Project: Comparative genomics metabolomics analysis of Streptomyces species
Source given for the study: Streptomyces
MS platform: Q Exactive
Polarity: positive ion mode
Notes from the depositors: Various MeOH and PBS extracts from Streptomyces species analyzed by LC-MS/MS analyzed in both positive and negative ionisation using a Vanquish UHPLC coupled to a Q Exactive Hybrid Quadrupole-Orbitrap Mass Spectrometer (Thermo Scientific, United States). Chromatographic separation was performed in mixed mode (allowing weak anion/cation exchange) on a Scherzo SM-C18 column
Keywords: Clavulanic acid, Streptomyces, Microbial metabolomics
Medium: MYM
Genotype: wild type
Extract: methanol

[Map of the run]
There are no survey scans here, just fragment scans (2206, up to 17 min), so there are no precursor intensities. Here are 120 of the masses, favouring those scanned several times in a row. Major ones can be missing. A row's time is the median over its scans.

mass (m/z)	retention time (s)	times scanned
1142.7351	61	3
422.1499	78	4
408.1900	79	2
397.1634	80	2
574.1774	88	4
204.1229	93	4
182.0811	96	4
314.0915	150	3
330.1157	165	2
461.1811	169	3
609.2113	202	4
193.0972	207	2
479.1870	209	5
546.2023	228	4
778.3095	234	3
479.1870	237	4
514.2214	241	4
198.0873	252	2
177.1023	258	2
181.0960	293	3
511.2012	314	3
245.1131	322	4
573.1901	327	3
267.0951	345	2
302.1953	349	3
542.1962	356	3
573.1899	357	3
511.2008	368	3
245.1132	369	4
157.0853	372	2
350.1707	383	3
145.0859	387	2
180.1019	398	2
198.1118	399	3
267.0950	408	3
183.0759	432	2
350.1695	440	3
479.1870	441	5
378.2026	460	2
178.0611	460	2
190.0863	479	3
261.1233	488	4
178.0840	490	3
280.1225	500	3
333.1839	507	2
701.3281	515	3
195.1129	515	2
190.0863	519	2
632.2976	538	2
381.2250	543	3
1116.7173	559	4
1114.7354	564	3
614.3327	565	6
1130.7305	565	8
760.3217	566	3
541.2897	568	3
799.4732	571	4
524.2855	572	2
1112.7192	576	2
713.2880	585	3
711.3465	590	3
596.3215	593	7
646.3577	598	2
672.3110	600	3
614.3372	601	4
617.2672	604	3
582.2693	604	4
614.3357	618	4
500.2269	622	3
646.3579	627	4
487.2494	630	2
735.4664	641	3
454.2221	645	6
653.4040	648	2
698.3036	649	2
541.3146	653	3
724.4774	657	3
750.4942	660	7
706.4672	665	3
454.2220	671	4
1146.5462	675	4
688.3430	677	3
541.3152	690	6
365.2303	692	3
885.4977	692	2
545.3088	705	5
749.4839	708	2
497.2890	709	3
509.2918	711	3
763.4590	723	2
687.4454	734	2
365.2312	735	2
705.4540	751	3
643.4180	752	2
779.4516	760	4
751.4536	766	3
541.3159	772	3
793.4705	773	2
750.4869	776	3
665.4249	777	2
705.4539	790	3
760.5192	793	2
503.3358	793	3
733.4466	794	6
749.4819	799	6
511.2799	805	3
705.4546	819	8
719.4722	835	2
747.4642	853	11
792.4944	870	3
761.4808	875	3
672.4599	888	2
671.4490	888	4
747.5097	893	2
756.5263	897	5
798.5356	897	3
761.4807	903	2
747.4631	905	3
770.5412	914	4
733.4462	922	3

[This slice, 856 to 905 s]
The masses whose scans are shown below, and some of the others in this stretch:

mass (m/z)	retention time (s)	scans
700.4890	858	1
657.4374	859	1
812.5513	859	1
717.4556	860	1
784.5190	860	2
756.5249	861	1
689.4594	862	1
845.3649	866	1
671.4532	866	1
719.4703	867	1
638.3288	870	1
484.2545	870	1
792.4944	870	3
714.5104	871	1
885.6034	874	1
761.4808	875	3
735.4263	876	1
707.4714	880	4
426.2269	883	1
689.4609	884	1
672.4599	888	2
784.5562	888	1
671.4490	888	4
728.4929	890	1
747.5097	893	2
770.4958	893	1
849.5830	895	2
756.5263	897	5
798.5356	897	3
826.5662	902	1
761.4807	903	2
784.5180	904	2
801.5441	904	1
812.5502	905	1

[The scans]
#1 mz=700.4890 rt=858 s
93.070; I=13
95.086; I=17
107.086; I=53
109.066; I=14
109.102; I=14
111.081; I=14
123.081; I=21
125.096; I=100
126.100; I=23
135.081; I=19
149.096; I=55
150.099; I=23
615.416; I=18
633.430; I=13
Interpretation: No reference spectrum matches. No formula scored well. Low-mass fragments fit 149.096 C10H13O+, 135.081 C9H11O+, 125.096 C8H13O+, 123.081 C8H11O+, 111.081 C7H11O+, 109.102 C8H13+, 107.086 C8H11+, 93.070 C7H9+.

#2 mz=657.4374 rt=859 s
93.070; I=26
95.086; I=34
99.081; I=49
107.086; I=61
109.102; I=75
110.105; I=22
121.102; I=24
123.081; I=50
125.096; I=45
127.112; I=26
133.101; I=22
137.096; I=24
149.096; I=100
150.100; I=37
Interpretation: [M+H]+ of C39H60O8; a weak lead is C=CC=CCCC1OC2CCC3(C)OC4C(O)CC5(C)OC(CCC=C(C)C(C)=CC=O)C(C)CC5OC4CC3OC2CCC1(C)O or something close to it.
Peak formulas, by exact mass: m/z 93.070 C7H9+ | m/z 95.086 C7H11+ | m/z 99.081 C6H11O+ | m/z 107.086 C8H11+ | m/z 109.102 C8H13+ | m/z 121.102 C9H13+ | m/z 123.081 C8H11O+ | m/z 125.096 C8H13O+ | m/z 127.112 C8H15O+ | m/z 133.101 C10H13+ | m/z 137.096 C9H13O+ | m/z 149.096 C10H13O+
Possible structures for C39H60O8 [M+H]+ (probability): C=CC=CCCC1OC2CCC3(C)OC4C(O)CC5(C)OC(CCC=C(C)C(C)=CC=O)C(C)CC5OC4CC3OC2CCC1(C)O 16% | C=CC=CCCC1CC(C)(O)CC2OC3CC4OC5CC(C)C(CCC=C(C)C(C)=CC=O)OC5(C)CC(O)C4OC3(C)CCC2O1 10% | not listed 74%

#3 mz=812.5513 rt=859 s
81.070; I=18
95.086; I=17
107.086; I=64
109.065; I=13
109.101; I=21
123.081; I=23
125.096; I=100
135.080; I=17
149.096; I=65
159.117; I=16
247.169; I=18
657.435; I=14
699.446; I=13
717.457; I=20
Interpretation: [M+NH4]+ of C44H74O12; a weak lead is COC(=O)C(C)C1OC(CC2CC(OC)C(C)C3(O2)OC(C)(C2CCC(C)(C4OC(C5OC(COC(C)=O)(OC)C(C)CC5C)CC4C)O2)CC3C)CCC1C or something close to it.
Peak formulas, by exact mass: m/z 81.070 C6H9+ | m/z 95.086 C7H11+ | m/z 107.086 C8H11+ | m/z 109.065 C7H9O+ | m/z 109.101 C8H13+ | m/z 123.081 C8H11O+ | m/z 125.096 C8H13O+ | m/z 135.080 C9H11O+ | m/z 149.096 C10H13O+ | m/z 159.117 C12H15+ | m/z 247.169 C16H23O2+ | m/z 699.446 C41H63O9+ | m/z 717.457 C41H65O10+
Possible structures for C44H74O12 [M+NH4]+ (probability): COC(=O)C(C)C1OC(CC2CC(OC)C(C)C3(O2)OC(C)(C2CCC(C)(C4OC(C5OC(COC(C)=O)(OC)C(C)CC5C)CC4C)O2)CC3C)CCC1C 12% | COC1CC(CC2CCC(C)C(C(C)C(=O)O)O2)OC2(OC(C)(C3CCC(C)(C4OC(C5OC(O)(COC(=O)C(C)C)C(C)CC5C)CC4C)O3)CC2C)C1C 6% | not listed 82%

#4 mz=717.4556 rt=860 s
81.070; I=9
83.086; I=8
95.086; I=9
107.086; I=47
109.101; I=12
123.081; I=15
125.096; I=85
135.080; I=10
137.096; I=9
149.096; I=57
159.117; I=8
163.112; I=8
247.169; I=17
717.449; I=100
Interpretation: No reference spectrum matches. Formula candidates: C41H65O10+, score 0.31; C34H70O13P+, score 0.13. Low-mass fragments fit 163.112 C11H15O+, 159.117 C12H15+, 149.096 C10H13O+, 137.096 C9H13O+, 135.080 C9H11O+, 125.096 C8H13O+, 123.081 C8H11O+, 109.101 C8H13+, 107.086 C8H11+, 95.086 C7H11+, 83.086 C6H11+, 81.070 C6H9+.

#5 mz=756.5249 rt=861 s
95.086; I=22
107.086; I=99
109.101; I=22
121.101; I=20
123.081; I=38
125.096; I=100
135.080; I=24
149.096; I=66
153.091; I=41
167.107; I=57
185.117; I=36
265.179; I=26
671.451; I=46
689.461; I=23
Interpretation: Likely formula C41H70O11 ([M+NH4]+, ion C41H74NO11+).
Peak formulas, by exact mass: m/z 95.086 C7H11+ | m/z 107.086 C8H11+ | m/z 109.101 C8H13+ | m/z 121.101 C9H13+ | m/z 123.081 C8H11O+ | m/z 125.096 C8H13O+ | m/z 135.080 C9H11O+ | m/z 149.096 C10H13O+ | m/z 153.091 C9H13O2+ | m/z 167.107 C10H15O2+ | m/z 185.117 C10H17O3+ | m/z 265.179 C16H25O3+ | m/z 671.451 C40H63O8+ | m/z 689.461 C40H65O9+
Possible structures for C41H70O11 [M+NH4]+ (probability): COC1CC(CC2CCC(C)C(C(C)C(=O)O)O2)OC2(OC(C)(C3CCC(C)(C4OC(C5OC(CO)(OC)C(C)CC5C)CC4C)O3)CC2C)C1C 8% | COCC1(O)OC(C2CC(C)C(C3(C)CCC(C4(C)CC(C)C5(OC(CC6CCC(C)C(C(C)C(=O)O)O6)CC(OC)C5C)O4)O3)O2)C(C)CC1C 4% | COC(=O)C(C)C1OC(CC2CC(OC)C(C)C3(O2)OC(C)(C2CCC(C)(C4OC(C5OC(O)(CO)C(C)CC5C)CC4C)O2)CC3C)CCC1C (in silico) 4% | COC1CC(CC(O)CCC(C)C=C(C)C(=O)O)OC2(OC(C)(C3CCC(C)(C4OC(C5OC(OC)(OC)C(C)CC5C)CC4C)O3)CC2C)C1C 4% | not listed 80%

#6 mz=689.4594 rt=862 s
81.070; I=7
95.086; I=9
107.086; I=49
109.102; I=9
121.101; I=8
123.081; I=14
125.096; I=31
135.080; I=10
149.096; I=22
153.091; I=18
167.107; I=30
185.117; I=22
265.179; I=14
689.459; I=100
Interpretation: Likely formula C40H64O9 ([M+H]+, ion C40H65O9+).
Peak formulas, by exact mass: m/z 81.070 C6H9+ | m/z 95.086 C7H11+ | m/z 107.086 C8H11+ | m/z 109.102 C8H13+ | m/z 121.101 C9H13+ | m/z 123.081 C8H11O+ | m/z 125.096 C8H13O+ | m/z 135.080 C9H11O+ | m/z 149.096 C10H13O+ | m/z 153.091 C9H13O2+ | m/z 167.107 C10H15O2+ | m/z 185.117 C10H17O3+ | m/z 265.179 C16H25O3+ | m/z 689.459 C40H65O9+ (precursor)

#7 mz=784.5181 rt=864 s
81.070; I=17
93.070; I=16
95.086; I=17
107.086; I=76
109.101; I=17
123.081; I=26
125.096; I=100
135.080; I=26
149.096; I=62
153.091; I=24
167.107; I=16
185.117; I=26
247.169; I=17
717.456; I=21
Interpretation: [M+NH4]+ of C42H70O12; a weak lead is COC1CC(CC2CCC(C)C(C(C)C(=O)O)O2)OC2(OC(C)(C3CCC(C)(C4OC(C5OC(O)(COC(C)=O)C(C)CC5C)CC4C)O3)CC2C)C1C or something close to it.
Peak formulas, by exact mass: m/z 81.070 C6H9+ | m/z 93.070 C7H9+ | m/z 95.086 C7H11+ | m/z 107.086 C8H11+ | m/z 109.101 C8H13+ | m/z 123.081 C8H11O+ | m/z 125.096 C8H13O+ | m/z 135.080 C9H11O+ | m/z 149.096 C10H13O+ | m/z 153.091 C9H13O2+ | m/z 167.107 C10H15O2+ | m/z 185.117 C10H17O3+ | m/z 247.169 C16H23O2+ | m/z 717.456 C41H65O10+
Possible structures for C42H70O12 [M+NH4]+ (probability): COC1CC(CC2CCC(C)C(C(C)C(=O)O)O2)OC2(OC(C)(C3CCC(C)(C4OC(C5OC(O)(COC(C)=O)C(C)CC5C)CC4C)O3)CC2C)C1C 39% | not listed 61%

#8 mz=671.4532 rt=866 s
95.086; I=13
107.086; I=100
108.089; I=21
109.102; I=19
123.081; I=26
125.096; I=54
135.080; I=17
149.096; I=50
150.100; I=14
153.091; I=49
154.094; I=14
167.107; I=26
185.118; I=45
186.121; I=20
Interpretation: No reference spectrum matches. Formula candidates: C40H63O8+, score 0.14. Low-mass fragments fit 149.096 C10H13O+, 135.080 C9H11O+, 125.096 C8H13O+, 123.081 C8H11O+, 109.102 C8H13+, 107.086 C8H11+, 95.086 C7H11+.

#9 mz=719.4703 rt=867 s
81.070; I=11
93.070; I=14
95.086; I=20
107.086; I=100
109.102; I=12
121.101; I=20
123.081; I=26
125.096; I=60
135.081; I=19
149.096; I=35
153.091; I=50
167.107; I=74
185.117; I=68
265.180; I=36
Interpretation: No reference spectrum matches. Formula candidates: C34H72O13P+, score 0.17; C39H68NaO10+, score 0.15; C41H67O10+, score 0.11. Low-mass fragments fit 149.096 C10H13O+, 135.081 C9H11O+, 125.096 C8H13O+, 123.081 C8H11O+, 121.101 C9H13+, 109.102 C8H13+, 107.086 C8H11+, 95.086 C7H11+, 93.070 C7H9+, 81.070 C6H9+.

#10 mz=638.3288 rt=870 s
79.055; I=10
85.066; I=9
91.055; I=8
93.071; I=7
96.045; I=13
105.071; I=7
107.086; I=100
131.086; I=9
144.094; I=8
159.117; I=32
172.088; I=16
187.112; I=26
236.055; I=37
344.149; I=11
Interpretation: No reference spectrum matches. No formula scored well. Low-mass fragments fit 159.117 C12H15+, 131.086 C10H11+, 107.086 C8H11+, 105.071 C8H9+, 96.045 C5H6NO+, 79.055 C6H7+.

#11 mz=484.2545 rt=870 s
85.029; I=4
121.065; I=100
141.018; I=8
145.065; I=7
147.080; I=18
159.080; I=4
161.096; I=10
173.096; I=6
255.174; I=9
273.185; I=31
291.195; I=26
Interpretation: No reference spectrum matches. Formula candidates: C24H38NO9+, score 0.82. Top candidate: [M+NH4]+ of C24H34O9. If C24H38NO9+: fragments: 291.195 C18H27O3+, 273.185 C18H25O2+, 255.174 C18H23O+, 173.096 C12H13O+, 161.096 C11H13O+, 147.080 C10H11O+, 145.065 C10H9O+, 141.018 C6H5O4+, 121.065 C8H9O+, 85.029 C4H5O2+.

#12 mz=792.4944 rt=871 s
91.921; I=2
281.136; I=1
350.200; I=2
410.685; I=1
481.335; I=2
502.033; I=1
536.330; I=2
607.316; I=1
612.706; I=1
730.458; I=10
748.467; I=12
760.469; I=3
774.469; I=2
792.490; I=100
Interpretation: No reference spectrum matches. No formula scored well. Losses from the precursor: CH4O to 760.469.

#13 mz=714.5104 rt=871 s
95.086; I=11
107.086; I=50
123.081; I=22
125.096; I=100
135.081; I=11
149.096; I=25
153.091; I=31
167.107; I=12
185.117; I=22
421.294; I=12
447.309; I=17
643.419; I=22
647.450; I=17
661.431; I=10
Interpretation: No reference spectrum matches. No formula scored well. Low-mass fragments fit 149.096 C10H13O+, 135.081 C9H11O+, 125.096 C8H13O+, 123.081 C8H11O+, 107.086 C8H11+, 95.086 C7H11+.

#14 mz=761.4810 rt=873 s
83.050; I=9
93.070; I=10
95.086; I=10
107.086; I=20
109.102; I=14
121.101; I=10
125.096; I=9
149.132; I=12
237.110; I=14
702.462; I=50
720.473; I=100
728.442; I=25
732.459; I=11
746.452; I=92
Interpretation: Ion formula probably C41H70NaO11+.

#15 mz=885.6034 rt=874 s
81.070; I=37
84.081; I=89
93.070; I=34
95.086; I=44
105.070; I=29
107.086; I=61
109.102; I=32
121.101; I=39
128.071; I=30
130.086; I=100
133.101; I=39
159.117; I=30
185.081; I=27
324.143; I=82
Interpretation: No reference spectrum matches. No formula scored well. Low-mass fragments fit 159.117 C12H15+, 133.101 C10H13+, 130.086 C6H12NO2+, 128.071 C6H10NO2+, 121.101 C9H13+, 109.102 C8H13+, 107.086 C8H11+, 105.070 C8H9+, 95.086 C7H11+, 93.070 C7H9+, 84.081 C5H10N+, 81.070 C6H9+. Often a marker: 84.081 (lysine or pipecolate immonium); isomers are possible.

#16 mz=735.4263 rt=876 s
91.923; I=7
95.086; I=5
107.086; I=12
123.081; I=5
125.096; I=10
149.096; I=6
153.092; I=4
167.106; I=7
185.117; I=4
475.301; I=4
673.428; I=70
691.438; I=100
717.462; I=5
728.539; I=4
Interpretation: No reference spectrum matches. No formula scored well. Losses from the precursor: CO2 to 691.438. Low-mass fragments fit 149.096 C10H13O+, 125.096 C8H13O+, 123.081 C8H11O+, 107.086 C8H11+.

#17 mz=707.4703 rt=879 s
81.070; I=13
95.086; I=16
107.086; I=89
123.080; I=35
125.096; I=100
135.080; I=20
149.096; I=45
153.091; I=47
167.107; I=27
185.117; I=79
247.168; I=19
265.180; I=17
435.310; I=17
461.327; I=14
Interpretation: Likely formula C40H66O10 ([M+H]+, ion C40H67O10+).
Peak formulas, by exact mass: m/z 81.070 C6H9+ | m/z 95.086 C7H11+ | m/z 107.086 C8H11+ | m/z 123.080 C8H11O+ | m/z 125.096 C8H13O+ | m/z 135.080 C9H11O+ | m/z 149.096 C10H13O+ | m/z 153.091 C9H13O2+ | m/z 167.107 C10H15O2+ | m/z 185.117 C10H17O3+ | m/z 265.180 C16H25O3+ | m/z 435.310 C26H43O5+ | m/z 461.327 C28H45O5+
Possible structures (probability): Nigericin, COC1CC(CC2CCC(C)C(C(C)C(=O)O)O2)OC2(OC(C)(C3CCC(C)(C4OC(C5OC(O)(CO)C(C)CC5C)CC4C)O3)CC2C)C1C as [M+H-H2O]+ 16% | COC1CC(CC2CCC(C)C(C(C)C(=O)O)O2)OC2(OC(C)(C3CCC(C)(C4OC(C5OC(C=O)C(C)CC5C)CC4C)O3)CC2C)C1C as [M+H]+ 5% | COC(=O)C(C)C1OC(CC2CC(O)C(C)C3(O2)OC(C)(C2CCC(C)(C4OC(C5OC(C=O)C(C)CC5C)CC4C)O2)CC3C)CCC1C as [M+H]+ (in silico) 4% | not listed 75%

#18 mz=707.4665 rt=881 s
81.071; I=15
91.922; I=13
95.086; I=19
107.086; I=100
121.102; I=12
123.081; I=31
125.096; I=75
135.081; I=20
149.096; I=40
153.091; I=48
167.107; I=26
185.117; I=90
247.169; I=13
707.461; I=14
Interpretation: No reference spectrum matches. Formula candidates: C47H63O5+, score 0.41. Low-mass fragments fit 167.107 C10H15O2+, 149.096 C10H13O+, 135.081 C9H11O+, 125.096 C8H13O+, 123.081 C8H11O+, 107.086 C8H11+, 95.086 C7H11+.

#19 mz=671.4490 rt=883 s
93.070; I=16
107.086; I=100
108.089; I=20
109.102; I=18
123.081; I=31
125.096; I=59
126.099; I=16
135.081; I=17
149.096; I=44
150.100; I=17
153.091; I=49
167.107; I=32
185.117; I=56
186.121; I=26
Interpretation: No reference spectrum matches. Formula candidates: C38H64NaO8+, score 0.32. Low-mass fragments fit 149.096 C10H13O+, 135.081 C9H11O+, 125.096 C8H13O+, 123.081 C8H11O+, 109.102 C8H13+, 107.086 C8H11+, 93.070 C7H9+.

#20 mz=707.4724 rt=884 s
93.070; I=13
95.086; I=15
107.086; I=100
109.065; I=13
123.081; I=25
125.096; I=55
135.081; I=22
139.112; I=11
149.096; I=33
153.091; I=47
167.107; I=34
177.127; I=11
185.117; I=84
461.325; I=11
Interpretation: Ion formula C40H67O10+; adduct and structure open.
Peak formulas, by exact mass: m/z 93.070 C7H9+ | m/z 95.086 C7H11+ | m/z 107.086 C8H11+ | m/z 109.065 C7H9O+ | m/z 123.081 C8H11O+ | m/z 125.096 C8H13O+ | m/z 135.081 C9H11O+ | m/z 139.112 C9H15O+ | m/z 149.096 C10H13O+ | m/z 153.091 C9H13O2+ | m/z 167.107 C10H15O2+ | m/z 177.127 C12H17O+ | m/z 185.117 C10H17O3+ | m/z 461.325 C28H45O5+

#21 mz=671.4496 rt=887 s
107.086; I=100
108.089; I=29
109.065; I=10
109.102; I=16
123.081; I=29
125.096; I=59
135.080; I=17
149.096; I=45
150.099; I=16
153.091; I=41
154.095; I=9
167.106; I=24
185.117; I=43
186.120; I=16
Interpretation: Ion formula probably C40H63O8+. Another ion of the same compound would help confirm this.
Peak formulas, by exact mass: m/z 107.086 C8H11+ | m/z 109.065 C7H9O+ | m/z 109.102 C8H13+ | m/z 123.081 C8H11O+ | m/z 125.096 C8H13O+ | m/z 135.080 C9H11O+ | m/z 149.096 C10H13O+ | m/z 153.091 C9H13O2+ | m/z 167.106 C10H15O2+ | m/z 185.117 C10H17O3+

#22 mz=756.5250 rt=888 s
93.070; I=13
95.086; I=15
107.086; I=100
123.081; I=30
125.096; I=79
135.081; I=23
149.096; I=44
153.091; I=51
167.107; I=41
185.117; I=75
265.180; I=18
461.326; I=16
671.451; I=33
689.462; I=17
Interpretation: Likely formula C41H70O11 ([M+NH4]+, ion C41H74NO11+).
Peak formulas, by exact mass: m/z 93.070 C7H9+ | m/z 95.086 C7H11+ | m/z 107.086 C8H11+ | m/z 123.081 C8H11O+ | m/z 125.096 C8H13O+ | m/z 135.081 C9H11O+ | m/z 149.096 C10H13O+ | m/z 153.091 C9H13O2+ | m/z 167.107 C10H15O2+ | m/z 185.117 C10H17O3+ | m/z 265.180 C16H25O3+ | m/z 461.326 C28H45O5+ | m/z 671.451 C40H63O8+ | m/z 689.462 C40H65O9+
Possible structures for C41H70O11 [M+NH4]+ (probability): COC1CC(CC2CCC(C)C(C(C)C(=O)O)O2)OC2(OC(C)(C3CCC(C)(C4OC(C5OC(CO)(OC)C(C)CC5C)CC4C)O3)CC2C)C1C 8% | COCC1(O)OC(C2CC(C)C(C3(C)CCC(C4(C)CC(C)C5(OC(CC6CCC(C)C(C(C)C(=O)O)O6)CC(OC)C5C)O4)O3)O2)C(C)CC1C 4% | COC(=O)C(C)C1OC(CC2CC(OC)C(C)C3(O2)OC(C)(C2CCC(C)(C4OC(C5OC(O)(CO)C(C)CC5C)CC4C)O2)CC3C)CCC1C (in silico) 4% | COC1CC(CC(O)CCC(C)C=C(C)C(=O)O)OC2(OC(C)(C3CCC(C)(C4OC(C5OC(OC)(OC)C(C)CC5C)CC4C)O3)CC2C)C1C 4% | not listed 80%

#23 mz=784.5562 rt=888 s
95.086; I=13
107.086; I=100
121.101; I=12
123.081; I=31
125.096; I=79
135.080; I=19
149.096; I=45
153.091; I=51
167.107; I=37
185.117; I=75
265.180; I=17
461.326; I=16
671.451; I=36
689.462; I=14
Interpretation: Likely formula C43H74O11 ([M+NH4]+, ion C43H78NO11+).
Peak formulas, by exact mass: m/z 95.086 C7H11+ | m/z 107.086 C8H11+ | m/z 121.101 C9H13+ | m/z 123.081 C8H11O+ | m/z 125.096 C8H13O+ | m/z 135.080 C9H11O+ | m/z 149.096 C10H13O+ | m/z 153.091 C9H13O2+ | m/z 167.107 C10H15O2+ | m/z 185.117 C10H17O3+ | m/z 265.180 C16H25O3+ | m/z 461.326 C28H45O5+ | m/z 671.451 C40H63O8+ | m/z 689.462 C40H65O9+

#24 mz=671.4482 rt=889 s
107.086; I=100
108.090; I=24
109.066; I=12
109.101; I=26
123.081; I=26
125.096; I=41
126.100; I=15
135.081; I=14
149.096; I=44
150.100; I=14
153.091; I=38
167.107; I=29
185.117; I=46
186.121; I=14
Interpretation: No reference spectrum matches. Formula candidates: C35H63N2O10+, score 0.12. Low-mass fragments fit 149.096 C10H13O+, 135.081 C9H11O+, 125.096 C8H13O+, 123.081 C8H11O+, 109.101 C8H13+, 107.086 C8H11+.

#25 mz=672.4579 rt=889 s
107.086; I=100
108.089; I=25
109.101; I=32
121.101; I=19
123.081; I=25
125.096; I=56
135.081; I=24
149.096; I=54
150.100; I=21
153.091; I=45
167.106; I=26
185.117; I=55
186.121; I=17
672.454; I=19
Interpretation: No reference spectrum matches. Formula candidates: C38H62N3O7+, score 0.61. Top candidate: [M+H]+ of C38H61N3O7. If C38H62N3O7+: fragment formulas: 185.117 C10H17O3+, 167.106 C10H15O2+, 153.091 C9H13O2+, 149.096 C10H13O+, 135.081 C9H11O+, 125.096 C8H13O+, 123.081 C8H11O+, 121.101 C9H13+, 109.101 C8H13+, 107.086 C8H11+.

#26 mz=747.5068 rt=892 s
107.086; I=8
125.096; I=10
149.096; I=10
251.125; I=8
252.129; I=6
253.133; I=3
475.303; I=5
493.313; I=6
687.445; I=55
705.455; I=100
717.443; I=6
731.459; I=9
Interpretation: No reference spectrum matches. No formula scored well. Low-mass fragments fit 149.096 C10H13O+, 125.096 C8H13O+, 107.086 C8H11+.

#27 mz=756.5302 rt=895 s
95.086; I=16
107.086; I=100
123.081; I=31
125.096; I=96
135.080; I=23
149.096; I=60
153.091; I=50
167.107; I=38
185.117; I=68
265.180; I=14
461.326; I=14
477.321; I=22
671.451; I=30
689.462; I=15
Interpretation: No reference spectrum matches. No formula scored well. Low-mass fragments fit 149.096 C10H13O+, 135.080 C9H11O+, 125.096 C8H13O+, 123.081 C8H11O+, 107.086 C8H11+, 95.086 C7H11+.

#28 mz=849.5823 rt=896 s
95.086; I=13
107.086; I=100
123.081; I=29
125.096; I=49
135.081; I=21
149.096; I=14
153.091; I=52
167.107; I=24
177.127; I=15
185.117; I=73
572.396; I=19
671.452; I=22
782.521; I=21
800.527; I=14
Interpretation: Likely formula C47H77NO11 ([M+NH4]+, ion C47H81N2O11+).
Peak formulas, by exact mass: m/z 95.086 C7H11+ | m/z 107.086 C8H11+ | m/z 123.081 C8H11O+ | m/z 125.096 C8H13O+ | m/z 135.081 C9H11O+ | m/z 149.096 C10H13O+ | m/z 153.091 C9H13O2+ | m/z 167.107 C10H15O2+ | m/z 177.127 C12H17O+ | m/z 185.117 C10H17O3+ | m/z 572.396 C34H54NO6+ | m/z 671.452 C40H63O8+ | m/z 782.521 C46H72NO9+

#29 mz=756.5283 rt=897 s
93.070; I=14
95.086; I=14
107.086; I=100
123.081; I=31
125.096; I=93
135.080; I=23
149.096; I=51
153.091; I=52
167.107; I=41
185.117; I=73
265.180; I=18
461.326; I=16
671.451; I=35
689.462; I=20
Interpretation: Ion formula probably C41H74NO11+. A better scan would help confirm this.
Peak formulas, by exact mass: m/z 93.070 C7H9+ | m/z 95.086 C7H11+ | m/z 107.086 C8H11+ | m/z 123.081 C8H11O+ | m/z 125.096 C8H13O+ | m/z 135.080 C9H11O+ | m/z 149.096 C10H13O+ | m/z 153.091 C9H13O2+ | m/z 167.107 C10H15O2+ | m/z 185.117 C10H17O3+ | m/z 265.180 C16H25O3+ | m/z 461.326 C28H45O5+ | m/z 671.451 C40H63O8+ | m/z 689.462 C40H65O9+

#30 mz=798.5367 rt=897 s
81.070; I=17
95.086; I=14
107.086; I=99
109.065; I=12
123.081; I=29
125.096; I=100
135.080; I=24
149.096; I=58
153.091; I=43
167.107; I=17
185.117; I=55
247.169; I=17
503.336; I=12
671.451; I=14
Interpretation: [M+NH4]+ of C43H72O12; a weak lead is COC(=O)C(C)C1OC(CC2CC(OC)C(C)C3(O2)OC(C)(C2CCC(C)(C4OC(C5OC(O)(COC(C)=O)C(C)CC5C)CC4C)O2)CC3C)CCC1C or something close to it.
Peak formulas, by exact mass: m/z 81.070 C6H9+ | m/z 95.086 C7H11+ | m/z 107.086 C8H11+ | m/z 109.065 C7H9O+ | m/z 123.081 C8H11O+ | m/z 125.096 C8H13O+ | m/z 135.080 C9H11O+ | m/z 149.096 C10H13O+ | m/z 153.091 C9H13O2+ | m/z 167.107 C10H15O2+ | m/z 185.117 C10H17O3+ | m/z 247.169 C16H23O2+ | m/z 503.336 C30H47O6+ | m/z 671.451 C40H63O8+
Possible structures for C43H72O12 [M+NH4]+ (probability): COC(=O)C(C)C1OC(CC2CC(OC)C(C)C3(O2)OC(C)(C2CCC(C)(C4OC(C5OC(O)(COC(C)=O)C(C)CC5C)CC4C)O2)CC3C)CCC1C 27% | COC1CC(CC2CCC(C)C(C(C)C(=O)O)O2)OC2(OC(C)(C3CCC(C)(C4OC(C5OC(COC(C)=O)(OC)C(C)CC5C)CC4C)O3)CC2C)C1C (in silico) 3% | not listed 70%

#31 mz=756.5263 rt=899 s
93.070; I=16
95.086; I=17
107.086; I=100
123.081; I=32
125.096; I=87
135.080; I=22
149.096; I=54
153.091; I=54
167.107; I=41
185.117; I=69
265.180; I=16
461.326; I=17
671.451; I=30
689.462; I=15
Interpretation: Likely formula C41H70O11 ([M+NH4]+, ion C41H74NO11+).
Peak formulas, by exact mass: m/z 93.070 C7H9+ | m/z 95.086 C7H11+ | m/z 107.086 C8H11+ | m/z 123.081 C8H11O+ | m/z 125.096 C8H13O+ | m/z 135.080 C9H11O+ | m/z 149.096 C10H13O+ | m/z 153.091 C9H13O2+ | m/z 167.107 C10H15O2+ | m/z 185.117 C10H17O3+ | m/z 265.180 C16H25O3+ | m/z 461.326 C28H45O5+ | m/z 671.451 C40H63O8+ | m/z 689.462 C40H65O9+
Possible structures for C41H70O11 [M+NH4]+ (probability): COC1CC(CC2CCC(C)C(C(C)C(=O)O)O2)OC2(OC(C)(C3CCC(C)(C4OC(C5OC(CO)(OC)C(C)CC5C)CC4C)O3)CC2C)C1C 8% | COCC1(O)OC(C2CC(C)C(C3(C)CCC(C4(C)CC(C)C5(OC(CC6CCC(C)C(C(C)C(=O)O)O6)CC(OC)C5C)O4)O3)O2)C(C)CC1C 4% | COC(=O)C(C)C1OC(CC2CC(OC)C(C)C3(O2)OC(C)(C2CCC(C)(C4OC(C5OC(O)(CO)C(C)CC5C)CC4C)O2)CC3C)CCC1C (in silico) 4% | COC1CC(CC(O)CCC(C)C=C(C)C(=O)O)OC2(OC(C)(C3CCC(C)(C4OC(C5OC(OC)(OC)C(C)CC5C)CC4C)O3)CC2C)C1C 4% | not listed 80%

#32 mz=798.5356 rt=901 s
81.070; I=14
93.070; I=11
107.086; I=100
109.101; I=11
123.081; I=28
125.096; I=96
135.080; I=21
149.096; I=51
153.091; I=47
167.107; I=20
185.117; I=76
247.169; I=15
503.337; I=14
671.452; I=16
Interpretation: [M+NH4]+ of C43H72O12; a weak lead is COC(=O)C(C)C1OC(CC2CC(OC)C(C)C3(O2)OC(C)(C2CCC(C)(C4OC(C5OC(O)(COC(C)=O)C(C)CC5C)CC4C)O2)CC3C)CCC1C or something close to it.
Peak formulas, by exact mass: m/z 81.070 C6H9+ | m/z 93.070 C7H9+ | m/z 107.086 C8H11+ | m/z 109.101 C8H13+ | m/z 123.081 C8H11O+ | m/z 125.096 C8H13O+ | m/z 135.080 C9H11O+ | m/z 149.096 C10H13O+ | m/z 153.091 C9H13O2+ | m/z 167.107 C10H15O2+ | m/z 185.117 C10H17O3+ | m/z 247.169 C16H23O2+ | m/z 503.337 C30H47O6+ | m/z 671.452 C40H63O8+
Possible structures for C43H72O12 [M+NH4]+ (probability): COC(=O)C(C)C1OC(CC2CC(OC)C(C)C3(O2)OC(C)(C2CCC(C)(C4OC(C5OC(O)(COC(C)=O)C(C)CC5C)CC4C)O2)CC3C)CCC1C 27% | COC1CC(CC2CCC(C)C(C(C)C(=O)O)O2)OC2(OC(C)(C3CCC(C)(C4OC(C5OC(COC(C)=O)(OC)C(C)CC5C)CC4C)O3)CC2C)C1C (in silico) 3% | not listed 70%

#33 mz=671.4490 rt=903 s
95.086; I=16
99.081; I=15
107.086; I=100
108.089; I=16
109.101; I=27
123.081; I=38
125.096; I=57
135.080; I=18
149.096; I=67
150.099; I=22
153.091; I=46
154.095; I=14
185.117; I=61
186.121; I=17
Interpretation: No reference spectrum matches. No formula scored well. Low-mass fragments fit 153.091 C9H13O2+, 149.096 C10H13O+, 135.080 C9H11O+, 125.096 C8H13O+, 123.081 C8H11O+, 109.101 C8H13+, 107.086 C8H11+, 99.081 C6H11O+, 95.086 C7H11+.

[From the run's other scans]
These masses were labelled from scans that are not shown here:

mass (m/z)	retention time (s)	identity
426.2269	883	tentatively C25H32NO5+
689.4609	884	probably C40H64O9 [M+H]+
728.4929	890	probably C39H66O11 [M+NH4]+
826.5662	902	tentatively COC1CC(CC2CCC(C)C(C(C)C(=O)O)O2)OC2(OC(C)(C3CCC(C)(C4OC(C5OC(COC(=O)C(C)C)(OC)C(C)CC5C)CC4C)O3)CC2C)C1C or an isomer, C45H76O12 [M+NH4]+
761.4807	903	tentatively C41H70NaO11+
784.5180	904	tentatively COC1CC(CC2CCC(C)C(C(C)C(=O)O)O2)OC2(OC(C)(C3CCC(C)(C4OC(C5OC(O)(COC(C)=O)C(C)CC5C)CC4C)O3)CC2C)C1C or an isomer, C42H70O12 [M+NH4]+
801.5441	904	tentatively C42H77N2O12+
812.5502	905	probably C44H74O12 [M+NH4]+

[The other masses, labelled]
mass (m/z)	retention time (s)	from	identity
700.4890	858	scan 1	unlabelled
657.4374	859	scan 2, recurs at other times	tentatively C=CC=CCCC1OC2CCC3(C)OC4C(O)CC5(C)OC(CCC=C(C)C(C)=CC=O)C(C)CC5OC4CC3OC2CCC1(C)O or an isomer, C39H60O8 [M+H]+ (perhaps background, or a peak's tail)
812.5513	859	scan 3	tentatively COC(=O)C(C)C1OC(CC2CC(OC)C(C)C3(O2)OC(C)(C2CCC(C)(C4OC(C5OC(COC(C)=O)(OC)C(C)CC5C)CC4C)O2)CC3C)CCC1C or an isomer, C44H74O12 [M+NH4]+
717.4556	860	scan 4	unlabelled
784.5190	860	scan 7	tentatively COC1CC(CC2CCC(C)C(C(C)C(=O)O)O2)OC2(OC(C)(C3CCC(C)(C4OC(C5OC(O)(COC(C)=O)C(C)CC5C)CC4C)O3)CC2C)C1C or an isomer, C42H70O12 [M+NH4]+
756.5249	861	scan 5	probably C41H70O11 [M+NH4]+
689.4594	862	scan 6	probably C40H64O9 [M+H]+
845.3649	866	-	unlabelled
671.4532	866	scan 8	unlabelled
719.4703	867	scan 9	unlabelled
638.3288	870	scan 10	unlabelled
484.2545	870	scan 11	unlabelled
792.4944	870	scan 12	unlabelled
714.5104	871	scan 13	unlabelled
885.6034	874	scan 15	unlabelled
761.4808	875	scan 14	tentatively C41H70NaO11+
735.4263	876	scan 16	unlabelled
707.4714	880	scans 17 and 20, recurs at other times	probably C40H66O10 [M+H]+ (perhaps background, or a peak's tail)
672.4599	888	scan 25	unlabelled
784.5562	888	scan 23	probably C43H74O11 [M+NH4]+
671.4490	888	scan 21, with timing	probably [M+H-H2O]+ of the molecule that gives 689.4609 (C40H64O9)
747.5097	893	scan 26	unlabelled
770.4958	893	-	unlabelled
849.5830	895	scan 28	probably C47H77NO11 [M+NH4]+
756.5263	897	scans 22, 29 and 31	probably C41H70O11 [M+NH4]+
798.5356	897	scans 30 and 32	tentatively COC(=O)C(C)C1OC(CC2CC(OC)C(C)C3(O2)OC(C)(C2CCC(C)(C4OC(C5OC(O)(COC(C)=O)C(C)CC5C)CC4C)O2)CC3C)CCC1C or an isomer, C43H72O12 [M+NH4]+

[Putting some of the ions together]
- At 884 s, 2 masses probably come from one molecule, C40H64O9: 689.4609 [M+H]+ and 671.4490 [M+H-H2O]+.